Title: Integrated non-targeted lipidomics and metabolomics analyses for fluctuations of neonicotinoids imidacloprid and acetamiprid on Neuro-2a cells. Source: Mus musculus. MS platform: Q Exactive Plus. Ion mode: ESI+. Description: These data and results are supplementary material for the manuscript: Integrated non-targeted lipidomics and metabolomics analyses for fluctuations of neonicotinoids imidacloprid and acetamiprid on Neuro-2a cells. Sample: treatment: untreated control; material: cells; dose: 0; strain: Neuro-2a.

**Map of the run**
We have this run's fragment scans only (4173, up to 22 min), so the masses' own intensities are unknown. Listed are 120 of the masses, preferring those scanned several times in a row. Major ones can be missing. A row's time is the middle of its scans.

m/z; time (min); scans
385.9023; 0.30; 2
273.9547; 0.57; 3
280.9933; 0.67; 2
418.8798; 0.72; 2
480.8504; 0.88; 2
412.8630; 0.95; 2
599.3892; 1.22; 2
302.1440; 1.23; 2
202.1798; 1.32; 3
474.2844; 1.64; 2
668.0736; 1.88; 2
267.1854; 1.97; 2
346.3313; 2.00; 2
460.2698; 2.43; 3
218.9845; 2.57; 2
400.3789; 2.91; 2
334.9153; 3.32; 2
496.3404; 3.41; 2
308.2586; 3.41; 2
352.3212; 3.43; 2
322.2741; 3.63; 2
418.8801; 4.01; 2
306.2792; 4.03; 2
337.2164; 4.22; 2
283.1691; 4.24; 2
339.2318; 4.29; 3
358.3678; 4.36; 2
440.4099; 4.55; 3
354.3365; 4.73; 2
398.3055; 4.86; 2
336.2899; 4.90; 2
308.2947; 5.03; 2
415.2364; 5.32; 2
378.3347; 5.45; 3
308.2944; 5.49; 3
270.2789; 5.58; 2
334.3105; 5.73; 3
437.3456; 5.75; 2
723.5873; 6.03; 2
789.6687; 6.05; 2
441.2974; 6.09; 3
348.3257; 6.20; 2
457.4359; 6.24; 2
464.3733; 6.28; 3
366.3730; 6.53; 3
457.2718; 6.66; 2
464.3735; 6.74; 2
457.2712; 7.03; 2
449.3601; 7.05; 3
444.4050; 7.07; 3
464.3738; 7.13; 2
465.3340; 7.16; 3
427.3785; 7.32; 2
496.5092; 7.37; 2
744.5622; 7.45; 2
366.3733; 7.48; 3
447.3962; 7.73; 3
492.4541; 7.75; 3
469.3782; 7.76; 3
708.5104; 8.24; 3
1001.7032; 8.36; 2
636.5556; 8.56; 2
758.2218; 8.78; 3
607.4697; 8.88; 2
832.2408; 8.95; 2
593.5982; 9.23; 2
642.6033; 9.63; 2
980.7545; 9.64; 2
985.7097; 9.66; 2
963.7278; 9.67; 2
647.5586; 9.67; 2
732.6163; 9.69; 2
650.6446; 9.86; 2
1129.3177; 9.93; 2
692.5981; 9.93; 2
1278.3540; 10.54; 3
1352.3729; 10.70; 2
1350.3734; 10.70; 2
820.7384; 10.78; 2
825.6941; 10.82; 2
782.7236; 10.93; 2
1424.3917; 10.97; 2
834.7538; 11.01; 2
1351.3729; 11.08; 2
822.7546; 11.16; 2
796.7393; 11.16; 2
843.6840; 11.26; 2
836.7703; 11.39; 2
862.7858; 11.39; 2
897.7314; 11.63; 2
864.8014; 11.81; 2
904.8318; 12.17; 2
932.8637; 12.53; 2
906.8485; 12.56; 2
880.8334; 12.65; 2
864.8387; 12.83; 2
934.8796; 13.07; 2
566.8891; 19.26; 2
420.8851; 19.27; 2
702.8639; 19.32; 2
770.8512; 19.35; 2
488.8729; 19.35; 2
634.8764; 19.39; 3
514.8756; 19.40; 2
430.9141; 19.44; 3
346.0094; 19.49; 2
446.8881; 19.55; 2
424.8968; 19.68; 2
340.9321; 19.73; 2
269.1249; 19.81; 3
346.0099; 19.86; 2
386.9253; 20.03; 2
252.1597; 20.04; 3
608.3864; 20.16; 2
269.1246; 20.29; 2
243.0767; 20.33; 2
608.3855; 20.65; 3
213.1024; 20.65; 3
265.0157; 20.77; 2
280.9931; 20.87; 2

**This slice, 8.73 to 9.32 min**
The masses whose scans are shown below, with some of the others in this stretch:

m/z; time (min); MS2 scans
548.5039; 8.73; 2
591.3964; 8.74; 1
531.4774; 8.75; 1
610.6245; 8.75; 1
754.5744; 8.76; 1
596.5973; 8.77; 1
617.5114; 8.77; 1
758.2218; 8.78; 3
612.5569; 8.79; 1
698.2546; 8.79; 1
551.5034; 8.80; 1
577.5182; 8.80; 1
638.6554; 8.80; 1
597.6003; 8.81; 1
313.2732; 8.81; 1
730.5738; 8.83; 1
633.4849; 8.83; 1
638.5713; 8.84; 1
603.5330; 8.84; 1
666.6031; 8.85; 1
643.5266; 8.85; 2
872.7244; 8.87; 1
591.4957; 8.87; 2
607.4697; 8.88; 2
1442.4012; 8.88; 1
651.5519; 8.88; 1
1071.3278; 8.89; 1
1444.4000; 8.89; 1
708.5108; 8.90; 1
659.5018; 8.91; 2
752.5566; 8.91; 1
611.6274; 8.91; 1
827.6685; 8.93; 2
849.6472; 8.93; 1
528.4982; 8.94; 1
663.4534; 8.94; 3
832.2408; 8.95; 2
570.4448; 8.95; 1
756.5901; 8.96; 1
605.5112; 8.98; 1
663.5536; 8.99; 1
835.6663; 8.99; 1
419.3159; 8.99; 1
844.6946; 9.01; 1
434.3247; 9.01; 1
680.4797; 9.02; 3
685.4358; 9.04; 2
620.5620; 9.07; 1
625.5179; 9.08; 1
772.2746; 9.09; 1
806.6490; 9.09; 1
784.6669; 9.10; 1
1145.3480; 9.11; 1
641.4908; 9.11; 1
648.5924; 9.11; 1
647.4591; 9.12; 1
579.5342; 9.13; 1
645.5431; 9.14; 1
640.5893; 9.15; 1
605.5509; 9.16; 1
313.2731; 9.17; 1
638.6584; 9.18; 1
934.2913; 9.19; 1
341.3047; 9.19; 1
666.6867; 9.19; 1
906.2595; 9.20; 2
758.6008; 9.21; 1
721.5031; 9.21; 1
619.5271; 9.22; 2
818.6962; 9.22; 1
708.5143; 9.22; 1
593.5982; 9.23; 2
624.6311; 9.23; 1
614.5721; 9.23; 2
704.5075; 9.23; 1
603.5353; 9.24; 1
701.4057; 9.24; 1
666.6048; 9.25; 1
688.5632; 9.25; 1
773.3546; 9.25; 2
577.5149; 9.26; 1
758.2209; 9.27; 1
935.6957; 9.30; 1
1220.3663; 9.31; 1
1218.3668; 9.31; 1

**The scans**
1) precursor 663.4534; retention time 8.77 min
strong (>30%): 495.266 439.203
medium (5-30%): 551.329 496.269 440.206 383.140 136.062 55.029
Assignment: Likely Tris(2,4-di-tert-butylphenyl)phosphate, CC(C)(C)c1ccc(OP(=O)(Oc2ccc(C(C)(C)C)cc2C(C)(C)C)Oc2ccc(C(C)(C)C)cc2C(C)(C)C)c(C(C)(C)C)c1 (C42H63O4P, [M+H]+). Estimated probability 0.81.
Chance of each structure for C42H63O4P [M+H]+:
Tris(2,4-di-tert-butylphenyl)phosphate, CC(C)(C)c1ccc(OP(=O)(Oc2ccc(C(C)(C)C)cc2C(C)(C)C)Oc2ccc(C(C)(C)C)cc2C(C)(C)C)c(C(C)(C)C)c1 (0.81)
not listed (0.19)
Peak assignments:
551.329 C34H48O4P+
495.266 C30H40O4P+
383.140 C22H24O4P+

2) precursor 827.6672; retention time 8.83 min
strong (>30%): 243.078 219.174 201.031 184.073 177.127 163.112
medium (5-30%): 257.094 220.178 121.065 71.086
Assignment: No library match. Formula: undetermined. Small ions: 121.065 C8H9O+, 71.086 C5H11+.

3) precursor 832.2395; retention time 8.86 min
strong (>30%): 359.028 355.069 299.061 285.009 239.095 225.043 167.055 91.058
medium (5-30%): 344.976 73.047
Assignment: Reads as siloxane background ion. Estimated probability 0.95.

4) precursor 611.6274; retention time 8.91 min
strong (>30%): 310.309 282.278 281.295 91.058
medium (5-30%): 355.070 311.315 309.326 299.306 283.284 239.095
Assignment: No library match. Formula: undetermined.

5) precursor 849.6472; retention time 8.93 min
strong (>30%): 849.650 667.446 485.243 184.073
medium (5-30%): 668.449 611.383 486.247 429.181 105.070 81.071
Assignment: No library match. Formula: undetermined. Small ions: 105.070 C8H9+, 81.071 C6H9+.

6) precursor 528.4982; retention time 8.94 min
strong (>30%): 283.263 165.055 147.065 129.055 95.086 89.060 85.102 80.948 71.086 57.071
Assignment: Tentative composition C32H66NO4+. Estimated probability 0.69.
Peak assignments:
147.065 C6H11O4+
129.055 C6H9O3+
95.086 C7H11+
85.102 C6H13+
71.086 C5H11+
57.071 C4H9+

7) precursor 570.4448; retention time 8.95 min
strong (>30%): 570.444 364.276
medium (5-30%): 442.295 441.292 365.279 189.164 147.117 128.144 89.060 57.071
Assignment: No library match. Formula: undetermined. Small ions: 147.117 C11H15+, 128.144 C8H18N+, 89.060 C4H9O2+, 57.071 C4H9+.

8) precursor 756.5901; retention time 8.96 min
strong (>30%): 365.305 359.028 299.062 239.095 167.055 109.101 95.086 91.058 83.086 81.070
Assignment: Tentative composition C43H83NO7P+. Estimated probability 0.85.
Peak assignments:
239.095 C15H13NO2+•
109.101 C8H13+
95.086 C7H11+
83.086 C6H11+
81.070 C6H9+

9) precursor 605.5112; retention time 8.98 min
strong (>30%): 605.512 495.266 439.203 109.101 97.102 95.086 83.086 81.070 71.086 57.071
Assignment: Tentative composition C36H70NaO5+. Estimated probability 0.69.
Peak assignments:
605.512 C36H70NaO5+ (precursor)
109.101 C8H13+
97.102 C7H13+
95.086 C7H11+
83.086 C6H11+
81.070 C6H9+
71.086 C5H11+
57.071 C4H9+

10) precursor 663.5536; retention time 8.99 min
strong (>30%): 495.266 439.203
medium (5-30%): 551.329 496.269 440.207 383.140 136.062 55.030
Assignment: Ion formula C39H76NaO6+; adduct and structure open. Another ion of the same compound would help confirm this. Some main peaks are unassigned, so the spectrum may be mixed.

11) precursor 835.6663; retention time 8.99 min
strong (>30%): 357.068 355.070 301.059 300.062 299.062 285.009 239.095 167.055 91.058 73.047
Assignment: Tentative composition C47H93N2NaO6P+. This spectrum alone may not be enough to confirm it.

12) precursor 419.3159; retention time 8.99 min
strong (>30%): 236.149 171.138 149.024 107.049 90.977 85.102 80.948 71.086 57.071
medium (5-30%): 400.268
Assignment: Likely formula C26H42O4 ([M+H]+, ion C26H43O4+). Estimated probability 0.83. Class: Benzene and substituted derivatives. This scan alone may not settle the call.
Chance of each structure for C26H42O4 [M+H]+:
Maxacalcitol, C=C1C(=CC=C2CCCC3(C)C2CCC3C(C)OCCC(C)(C)O)CC(O)CC1O (0.12)
Diisononyl phthalate, CC(C)CCCCCCOC(=O)c1ccccc1C(=O)OCCCCCCC(C)C (0.10)
Bis(3,5,5-trimethylhexyl) phthalate, CC(CCOC(=O)c1ccccc1C(=O)OCCC(C)CC(C)(C)C)CC(C)(C)C (0.05)
Octyl decyl phthalate, CCCCCCCCCCOC(=O)c1ccccc1C(=O)OCCCCCCCC (0.03)
2-(16-methylheptadecoxycarbonyl)benzoic acid, CC(C)CCCCCCCCCCCCCCCOC(=O)c1ccccc1C(=O)O (0.03)
not listed (0.67)
Peak assignments:
171.138 C10H19O2+
149.024 C8H5O3+
107.049 C7H7O+
85.102 C6H13+
71.086 C5H11+
57.071 C4H9+

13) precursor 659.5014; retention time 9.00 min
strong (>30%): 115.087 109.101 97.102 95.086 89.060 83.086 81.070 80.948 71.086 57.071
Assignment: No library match. Formula: undetermined. Small ions: 115.087 C5H11N2O+, 109.101 C8H13+, 97.102 C7H13+, 95.086 C7H11+, 89.060 C4H9O2+, 83.086 C6H11+, 81.070 C6H9+, 71.086 C5H11+.

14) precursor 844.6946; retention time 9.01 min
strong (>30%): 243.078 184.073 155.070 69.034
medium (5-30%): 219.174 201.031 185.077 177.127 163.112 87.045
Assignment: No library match. Formula: undetermined. Small ions: 87.045 C4H7O2+, 69.034 C4H5O+.

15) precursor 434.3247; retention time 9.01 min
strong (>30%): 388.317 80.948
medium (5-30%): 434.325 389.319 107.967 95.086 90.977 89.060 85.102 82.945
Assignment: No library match. Formula: undetermined. Small ions: 95.086 C7H11+, 89.060 C4H9O2+, 85.102 C6H13+.

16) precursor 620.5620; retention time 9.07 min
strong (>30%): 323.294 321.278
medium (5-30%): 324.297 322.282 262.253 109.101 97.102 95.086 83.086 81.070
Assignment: Likely formula C39H70O4 ([M+NH4]+, ion C39H74NO4+).

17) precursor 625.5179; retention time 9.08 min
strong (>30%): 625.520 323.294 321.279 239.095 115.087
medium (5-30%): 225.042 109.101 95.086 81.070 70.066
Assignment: Elutes with scan 16, and the two masses fit one molecule, C39H70O4, as [M+NH4]+ there and [M+Na]+ here. Going by this scan only: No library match. Formula: undetermined. Small ions: 115.087 C5H11N2O+, 109.101 C8H13+, 95.086 C7H11+, 81.070 C6H9+, 70.066 C4H8N+.

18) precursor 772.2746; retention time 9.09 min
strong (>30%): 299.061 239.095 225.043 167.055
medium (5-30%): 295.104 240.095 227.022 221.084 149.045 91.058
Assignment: Reads as siloxane background ion. Estimated probability 0.95.

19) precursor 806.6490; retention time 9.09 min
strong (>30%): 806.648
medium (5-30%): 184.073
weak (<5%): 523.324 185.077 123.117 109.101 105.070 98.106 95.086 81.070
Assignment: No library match. Formula: undetermined. Small ions: 109.101 C8H13+, 105.070 C8H9+, 95.086 C7H11+, 81.070 C6H9+.

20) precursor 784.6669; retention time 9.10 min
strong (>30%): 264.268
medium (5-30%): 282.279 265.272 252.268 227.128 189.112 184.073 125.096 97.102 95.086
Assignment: Level 3: HexCer 18:1;O2/22:0 | C46H89NO8 | [M+H]+. Double-bond positions are not determined.
Peak assignments:
282.279 C18H36NO+
264.268 C18H34N+
252.268 C17H34N+
227.128 C12H19O4+
189.112 C9H17O4+
125.096 C8H13O+
97.102 C7H13+
95.086 C7H11+

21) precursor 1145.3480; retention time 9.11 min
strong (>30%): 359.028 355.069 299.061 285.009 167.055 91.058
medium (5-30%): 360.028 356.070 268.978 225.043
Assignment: Reads as siloxane background ion. Estimated probability 0.95.

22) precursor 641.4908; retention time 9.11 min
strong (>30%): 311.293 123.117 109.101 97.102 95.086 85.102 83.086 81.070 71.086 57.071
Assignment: Comes out with scan 16, and the two masses fit one molecule, C39H70O4, as [M+NH4]+ there and [M+K]+ here. That would make the ion C39H70KO4+.
Peak assignments:
109.101 C8H13+
97.102 C7H13+
95.086 C7H11+
85.102 C6H13+
83.086 C6H11+
81.070 C6H9+
71.086 C5H11+
57.071 C4H9+

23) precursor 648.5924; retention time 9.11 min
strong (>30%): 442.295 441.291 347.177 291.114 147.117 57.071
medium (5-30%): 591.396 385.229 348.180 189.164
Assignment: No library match. Formula: undetermined. Small ions: 147.117 C11H15+, 57.071 C4H9+.

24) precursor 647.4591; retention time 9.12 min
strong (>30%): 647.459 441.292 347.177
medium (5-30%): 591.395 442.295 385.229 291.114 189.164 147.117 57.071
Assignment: Tentatively Irgafos 168, CC(C)(C)c1ccc(OP(Oc2ccc(C(C)(C)C)cc2C(C)(C)C)Oc2ccc(C(C)(C)C)cc2C(C)(C)C)c(C(C)(C)C)c1 (C42H63O3P, [M+H]+). Estimated probability 0.52. Class: Benzene and substituted derivatives.
Chance of each structure for C42H63O3P [M+H]+:
Irgafos 168, CC(C)(C)c1ccc(OP(Oc2ccc(C(C)(C)C)cc2C(C)(C)C)Oc2ccc(C(C)(C)C)cc2C(C)(C)C)c(C(C)(C)C)c1 (0.52)
tris(3,5-ditert-butylphenyl) phosphite, CC(C)(C)c1cc(OP(Oc2cc(C(C)(C)C)cc(C(C)(C)C)c2)Oc2cc(C(C)(C)C)cc(C(C)(C)C)c2)cc(C(C)(C)C)c1 (0.04)
not listed (0.44)
Peak assignments:
647.459 C42H64O3P+ (precursor)
347.177 C20H28O3P+
291.114 C16H20O3P+
189.164 C14H21+
147.117 C11H15+
57.071 C4H9+

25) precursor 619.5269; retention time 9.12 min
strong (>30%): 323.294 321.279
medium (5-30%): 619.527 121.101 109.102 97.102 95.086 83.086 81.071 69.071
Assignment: Likely formula C37H72O5 ([M+Na]+, ion C37H72NaO5+). This scan alone may not settle the call. Estimated probability 0.91.
Peak assignments:
619.527 C37H72NaO5+ (precursor)
109.102 C8H13+
97.102 C7H13+
95.086 C7H11+
83.086 C6H11+
81.071 C6H9+
69.071 C5H9+

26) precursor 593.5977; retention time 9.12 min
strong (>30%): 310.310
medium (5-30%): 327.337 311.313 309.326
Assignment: Ion formula C38H77N2O2+; adduct and structure open.

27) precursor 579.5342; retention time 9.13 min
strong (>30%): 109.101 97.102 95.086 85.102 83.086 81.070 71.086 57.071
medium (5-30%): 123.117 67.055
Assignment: Elutes with scan 25, and together they fit one molecule, C37H72O5, as [M+Na]+ there and [M+H-H2O]+ here. The ion is then C37H71O4+.
Peak assignments:
109.101 C8H13+
97.102 C7H13+
95.086 C7H11+
85.102 C6H13+
83.086 C6H11+
81.070 C6H9+
71.086 C5H11+
67.055 C5H7+
57.071 C4H9+

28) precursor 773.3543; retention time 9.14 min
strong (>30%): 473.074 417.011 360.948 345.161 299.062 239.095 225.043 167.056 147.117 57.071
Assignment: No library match. Formula: undetermined. Small ions: 147.117 C11H15+.

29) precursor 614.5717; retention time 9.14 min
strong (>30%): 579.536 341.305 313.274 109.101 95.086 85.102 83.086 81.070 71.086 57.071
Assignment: Elutes with scan 25, and together they fit one molecule, C37H72O5, as [M+Na]+ there and [M+NH4]+ here. diacylglycerol; DG 16:0_18:0; C37H72O5; [M+NH4]+.
Peak assignments:
579.536 C37H71O4+ loss of H2O + NH3
341.305 C21H41O3+
313.274 C19H37O3+
109.101 C8H13+
95.086 C7H11+
85.102 C6H13+
83.086 C6H11+
81.070 C6H9+
71.086 C5H11+
57.071 C4H9+

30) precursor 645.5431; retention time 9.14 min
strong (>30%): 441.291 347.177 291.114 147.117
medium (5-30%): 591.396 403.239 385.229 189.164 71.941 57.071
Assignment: Ion formula C39H74NaO5+; adduct and structure open. Another ion of the same compound would help confirm this.

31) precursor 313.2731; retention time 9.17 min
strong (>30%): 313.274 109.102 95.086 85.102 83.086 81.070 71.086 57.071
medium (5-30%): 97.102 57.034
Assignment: Tentatively the lipid MG 16:0 (C19H38O4, [M+H-H2O]+). Estimated probability 0.57.
Peak assignments:
313.274 C19H37O3+ (precursor)
109.102 C8H13+
97.102 C7H13+
95.086 C7H11+
85.102 C6H13+
83.086 C6H11+
81.070 C6H9+
71.086 C5H11+
57.071 C4H9+
57.034 C3H5O+

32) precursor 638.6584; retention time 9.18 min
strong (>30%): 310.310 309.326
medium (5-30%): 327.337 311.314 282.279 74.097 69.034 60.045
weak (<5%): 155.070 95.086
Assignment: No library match. Formula: undetermined. Small ions: 74.097 C4H12N+, 69.034 C4H5O+, 60.045 C2H6NO+.

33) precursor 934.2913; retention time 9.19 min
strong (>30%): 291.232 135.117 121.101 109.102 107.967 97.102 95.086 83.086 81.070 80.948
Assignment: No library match. Formula: undetermined. Small ions: 135.117 C10H15+, 109.102 C8H13+, 97.102 C7H13+, 95.086 C7H11+, 83.086 C6H11+, 81.070 C6H9+.

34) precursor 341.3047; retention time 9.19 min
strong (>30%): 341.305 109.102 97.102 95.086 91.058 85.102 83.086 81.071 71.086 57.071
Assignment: Ion formula C21H41O3+; adduct and structure open. Estimated probability 1.00.
Peak assignments:
341.305 C21H41O3+ (precursor)
109.102 C8H13+
97.102 C7H13+
95.086 C7H11+
85.102 C6H13+
83.086 C6H11+
81.071 C6H9+
71.086 C5H11+
57.071 C4H9+

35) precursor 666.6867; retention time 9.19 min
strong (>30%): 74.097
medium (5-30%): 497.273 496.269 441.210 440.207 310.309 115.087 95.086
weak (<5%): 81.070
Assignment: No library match. Formula: undetermined. Small ions: 115.087 C5H11N2O+, 95.086 C7H11+, 74.097 C4H12N+.

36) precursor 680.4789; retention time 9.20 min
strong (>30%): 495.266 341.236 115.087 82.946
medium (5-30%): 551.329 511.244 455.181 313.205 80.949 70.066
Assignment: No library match. Formula: undetermined. Small ions: 115.087 C5H11N2O+, 70.066 C4H8N+.

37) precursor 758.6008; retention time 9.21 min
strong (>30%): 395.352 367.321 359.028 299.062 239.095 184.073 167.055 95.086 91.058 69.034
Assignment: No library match. Formula: undetermined. Small ions: 95.086 C7H11+, 69.034 C4H5O+.

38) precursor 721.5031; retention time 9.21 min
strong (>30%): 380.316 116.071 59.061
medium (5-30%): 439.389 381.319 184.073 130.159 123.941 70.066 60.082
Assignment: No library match. Formula: undetermined. Small ions: 130.159 C8H20N+, 116.071 C5H10NO2+, 70.066 C4H8N+, 60.082 C3H10N+.

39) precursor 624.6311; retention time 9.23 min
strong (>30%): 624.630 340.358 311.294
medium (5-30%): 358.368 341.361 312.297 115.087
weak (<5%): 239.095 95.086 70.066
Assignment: Tentatively 2-[2-hydroxyethyl(octadecyl)amino]ethyl octadecanoate, CCCCCCCCCCCCCCCCCCN(CCO)CCOC(=O)CCCCCCCCCCCCCCCCC or a related isomer (C40H81NO3, [M+H]+). Estimated probability 0.68.
Peak assignments:
624.630 C40H82NO3+ (precursor)
358.368 C22H48NO2+
340.358 C22H46NO+
311.294 C20H39O2+
95.086 C7H11+
70.066 C4H8N+

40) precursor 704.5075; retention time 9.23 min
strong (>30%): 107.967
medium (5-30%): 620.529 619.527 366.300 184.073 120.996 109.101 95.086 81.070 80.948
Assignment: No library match. Formula: undetermined. Small ions: 109.101 C8H13+, 95.086 C7H11+, 81.070 C6H9+.

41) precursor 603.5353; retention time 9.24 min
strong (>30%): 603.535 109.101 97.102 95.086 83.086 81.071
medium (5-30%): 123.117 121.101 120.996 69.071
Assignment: Likely formula C39H72O5 ([M+H-H2O]+, ion C39H71O4+). Estimated probability 0.77.
Peak assignments:
603.535 C39H71O4+ (precursor)
109.101 C8H13+
97.102 C7H13+
95.086 C7H11+
83.086 C6H11+
81.071 C6H9+
69.071 C5H9+

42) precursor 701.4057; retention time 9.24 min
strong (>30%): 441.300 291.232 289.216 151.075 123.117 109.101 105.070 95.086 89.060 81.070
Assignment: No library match. Formula: undetermined. Small ions: 109.101 C8H13+, 105.070 C8H9+, 95.086 C7H11+, 89.060 C4H9O2+, 81.070 C6H9+.

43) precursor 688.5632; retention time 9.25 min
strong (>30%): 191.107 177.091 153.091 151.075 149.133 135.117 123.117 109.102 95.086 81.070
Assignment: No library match. Tentative formulas, best first: C39H79NO6P+, score 0.79. Under C39H79NO6P+: peaks explained: 191.107 C12H15O2+, 177.091 C11H13O2+, 153.091 C9H13O2+, 151.075 C9H11O2+, 149.133 C11H17+, 135.117 C10H15+, 109.102 C8H13+, 95.086 C7H11+, 81.070 C6H9+.

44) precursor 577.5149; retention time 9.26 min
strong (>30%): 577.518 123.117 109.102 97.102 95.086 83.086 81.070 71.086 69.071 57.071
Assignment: Tentative composition C35H70NaO4+. This scan alone may not settle the call. Estimated probability 0.75.
Peak assignments:
577.518 C35H70NaO4+ (precursor)
109.102 C8H13+
97.102 C7H13+
95.086 C7H11+
83.086 C6H11+
81.070 C6H9+
71.086 C5H11+
69.071 C5H9+
57.071 C4H9+

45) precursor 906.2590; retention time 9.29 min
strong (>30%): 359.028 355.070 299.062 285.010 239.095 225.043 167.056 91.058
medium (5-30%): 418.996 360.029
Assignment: Reads as siloxane background ion. Estimated probability 0.95.

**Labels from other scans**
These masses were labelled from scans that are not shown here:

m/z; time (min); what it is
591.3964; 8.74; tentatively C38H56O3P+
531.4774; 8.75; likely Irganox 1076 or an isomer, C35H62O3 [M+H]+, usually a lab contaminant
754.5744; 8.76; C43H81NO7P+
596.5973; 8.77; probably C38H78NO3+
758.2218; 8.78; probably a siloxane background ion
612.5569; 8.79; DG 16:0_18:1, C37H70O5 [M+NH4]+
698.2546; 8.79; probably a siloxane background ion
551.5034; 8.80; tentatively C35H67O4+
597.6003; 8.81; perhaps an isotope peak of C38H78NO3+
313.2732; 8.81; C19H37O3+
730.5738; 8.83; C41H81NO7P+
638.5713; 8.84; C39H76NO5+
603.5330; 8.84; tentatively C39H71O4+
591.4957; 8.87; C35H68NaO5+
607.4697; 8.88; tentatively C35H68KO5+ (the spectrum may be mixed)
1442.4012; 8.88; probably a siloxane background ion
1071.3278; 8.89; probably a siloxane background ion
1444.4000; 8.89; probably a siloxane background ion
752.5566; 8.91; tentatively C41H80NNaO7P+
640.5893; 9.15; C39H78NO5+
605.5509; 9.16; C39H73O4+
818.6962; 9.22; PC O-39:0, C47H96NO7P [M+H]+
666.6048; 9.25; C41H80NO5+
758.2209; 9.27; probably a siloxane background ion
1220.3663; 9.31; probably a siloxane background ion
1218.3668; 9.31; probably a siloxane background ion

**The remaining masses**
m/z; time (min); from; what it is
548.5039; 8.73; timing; probably [M+NH4]+ of the molecule that gives 531.4774 (likely Irganox 1076 or an isomer), usually a lab contaminant
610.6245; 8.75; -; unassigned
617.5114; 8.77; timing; probably [M+Na]+ of the molecule that gives 612.5569 (DG 16:0_18:1)
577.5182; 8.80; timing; probably [M+H-H2O]+ of the molecule that gives 612.5569 (DG 16:0_18:1)
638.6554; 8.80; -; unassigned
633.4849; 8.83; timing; probably [M+K]+ of the molecule that gives 612.5569 (DG 16:0_18:1)
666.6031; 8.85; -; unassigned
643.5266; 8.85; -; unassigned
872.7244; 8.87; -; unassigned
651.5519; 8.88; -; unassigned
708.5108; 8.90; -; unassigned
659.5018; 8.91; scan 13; unassigned
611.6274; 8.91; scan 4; unassigned
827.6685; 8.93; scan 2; unassigned
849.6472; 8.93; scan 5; unassigned
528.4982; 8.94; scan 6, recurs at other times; tentatively C32H66NO4+ (perhaps background, or a peak's tail)
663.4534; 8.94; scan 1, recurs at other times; likely Tris(2,4-di-tert-butylphenyl)phosphate, C42H63O4P [M+H]+, usually a lab contaminant (perhaps background, or a peak's tail)
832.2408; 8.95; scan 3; probably a siloxane background ion
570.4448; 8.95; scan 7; unassigned
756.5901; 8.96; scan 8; tentatively C43H83NO7P+
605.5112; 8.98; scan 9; tentatively C36H70NaO5+
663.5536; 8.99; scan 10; probably C39H76NaO6+ (the spectrum may be mixed)
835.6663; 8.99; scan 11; tentatively C47H93N2NaO6P+
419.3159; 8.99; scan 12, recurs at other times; probably C26H42O4 [M+H]+ (perhaps background, or a peak's tail)
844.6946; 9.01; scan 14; unassigned
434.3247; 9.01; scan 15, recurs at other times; unassigned (perhaps background, or a peak's tail)
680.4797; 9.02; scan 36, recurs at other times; unassigned (perhaps background, or a peak's tail)
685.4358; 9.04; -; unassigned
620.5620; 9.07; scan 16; probably C39H70O4 [M+NH4]+
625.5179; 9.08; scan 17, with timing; probably [M+Na]+ of the molecule that gives 620.5620 (C39H70O4)
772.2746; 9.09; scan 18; probably a siloxane background ion
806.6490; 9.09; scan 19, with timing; probably [M+Na]+ of the molecule that gives 784.6669 (HexCer 18:1;O2/22:0)
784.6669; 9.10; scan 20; HexCer 18:1;O2/22:0, C46H89NO8 [M+H]+
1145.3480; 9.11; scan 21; probably a siloxane background ion
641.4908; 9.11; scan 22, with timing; probably [M+K]+ of the molecule that gives 620.5620 (C39H70O4)
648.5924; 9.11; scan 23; unassigned
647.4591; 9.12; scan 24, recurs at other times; tentatively Irgafos 168, C42H63O3P [M+H]+, usually a lab contaminant (perhaps background, or a peak's tail)
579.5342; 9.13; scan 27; probably C37H72O5 [M+H-H2O]+
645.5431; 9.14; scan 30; probably C39H74NaO5+
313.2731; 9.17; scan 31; tentatively MG 16:0, C19H38O4 [M+H-H2O]+
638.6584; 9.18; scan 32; unassigned
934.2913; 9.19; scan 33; unassigned
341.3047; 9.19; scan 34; C21H41O3+
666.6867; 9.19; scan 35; unassigned
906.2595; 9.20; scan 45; probably a siloxane background ion
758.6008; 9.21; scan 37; unassigned
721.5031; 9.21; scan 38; unassigned
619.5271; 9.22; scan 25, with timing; probably [M+Na]+ of the molecule that gives 614.5721 (DG 16:0_18:0)
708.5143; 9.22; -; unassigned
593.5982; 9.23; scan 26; probably C38H77N2O2+
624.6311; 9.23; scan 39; tentatively 2-[2-hydroxyethyl(octadecyl)amino]ethyl octadecanoate or an isomer, C40H81NO3 [M+H]+, usually a lab contaminant
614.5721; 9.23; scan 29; DG 16:0_18:0, C37H72O5 [M+NH4]+
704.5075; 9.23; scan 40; unassigned
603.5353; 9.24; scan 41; probably C39H72O5 [M+H-H2O]+
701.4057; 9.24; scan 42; unassigned
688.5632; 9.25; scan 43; unassigned
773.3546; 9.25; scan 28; unassigned
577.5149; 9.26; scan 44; tentatively C35H70NaO4+
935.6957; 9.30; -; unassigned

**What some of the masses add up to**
- At 8.75 min, 2 masses probably come from one molecule, likely Irganox 1076 or an isomer (C35H62O3), usually a lab contaminant: 531.4774 [M+H]+ and 548.5039 [M+NH4]+.
- At 8.79 min, 4 masses probably come from one molecule, DG 16:0_18:1 (C37H70O5): 612.5569 [M+NH4]+, 617.5114 [M+Na]+, 633.4849 [M+K]+ and 577.5182 [M+H-H2O]+.
- At 9.07 min, 3 masses probably come from one molecule, C39H70O4: 620.5620 [M+NH4]+, 625.5179 [M+Na]+ and 641.4908 [M+K]+.
- At 9.10 min, 2 masses probably come from one molecule, HexCer 18:1;O2/22:0 (C46H89NO8): 784.6669 [M+H]+ and 806.6490 [M+Na]+.
- At 9.23 min, 2 masses probably come from one molecule, DG 16:0_18:0 (C37H72O5): 614.5721 [M+NH4]+ and 619.5271 [M+Na]+.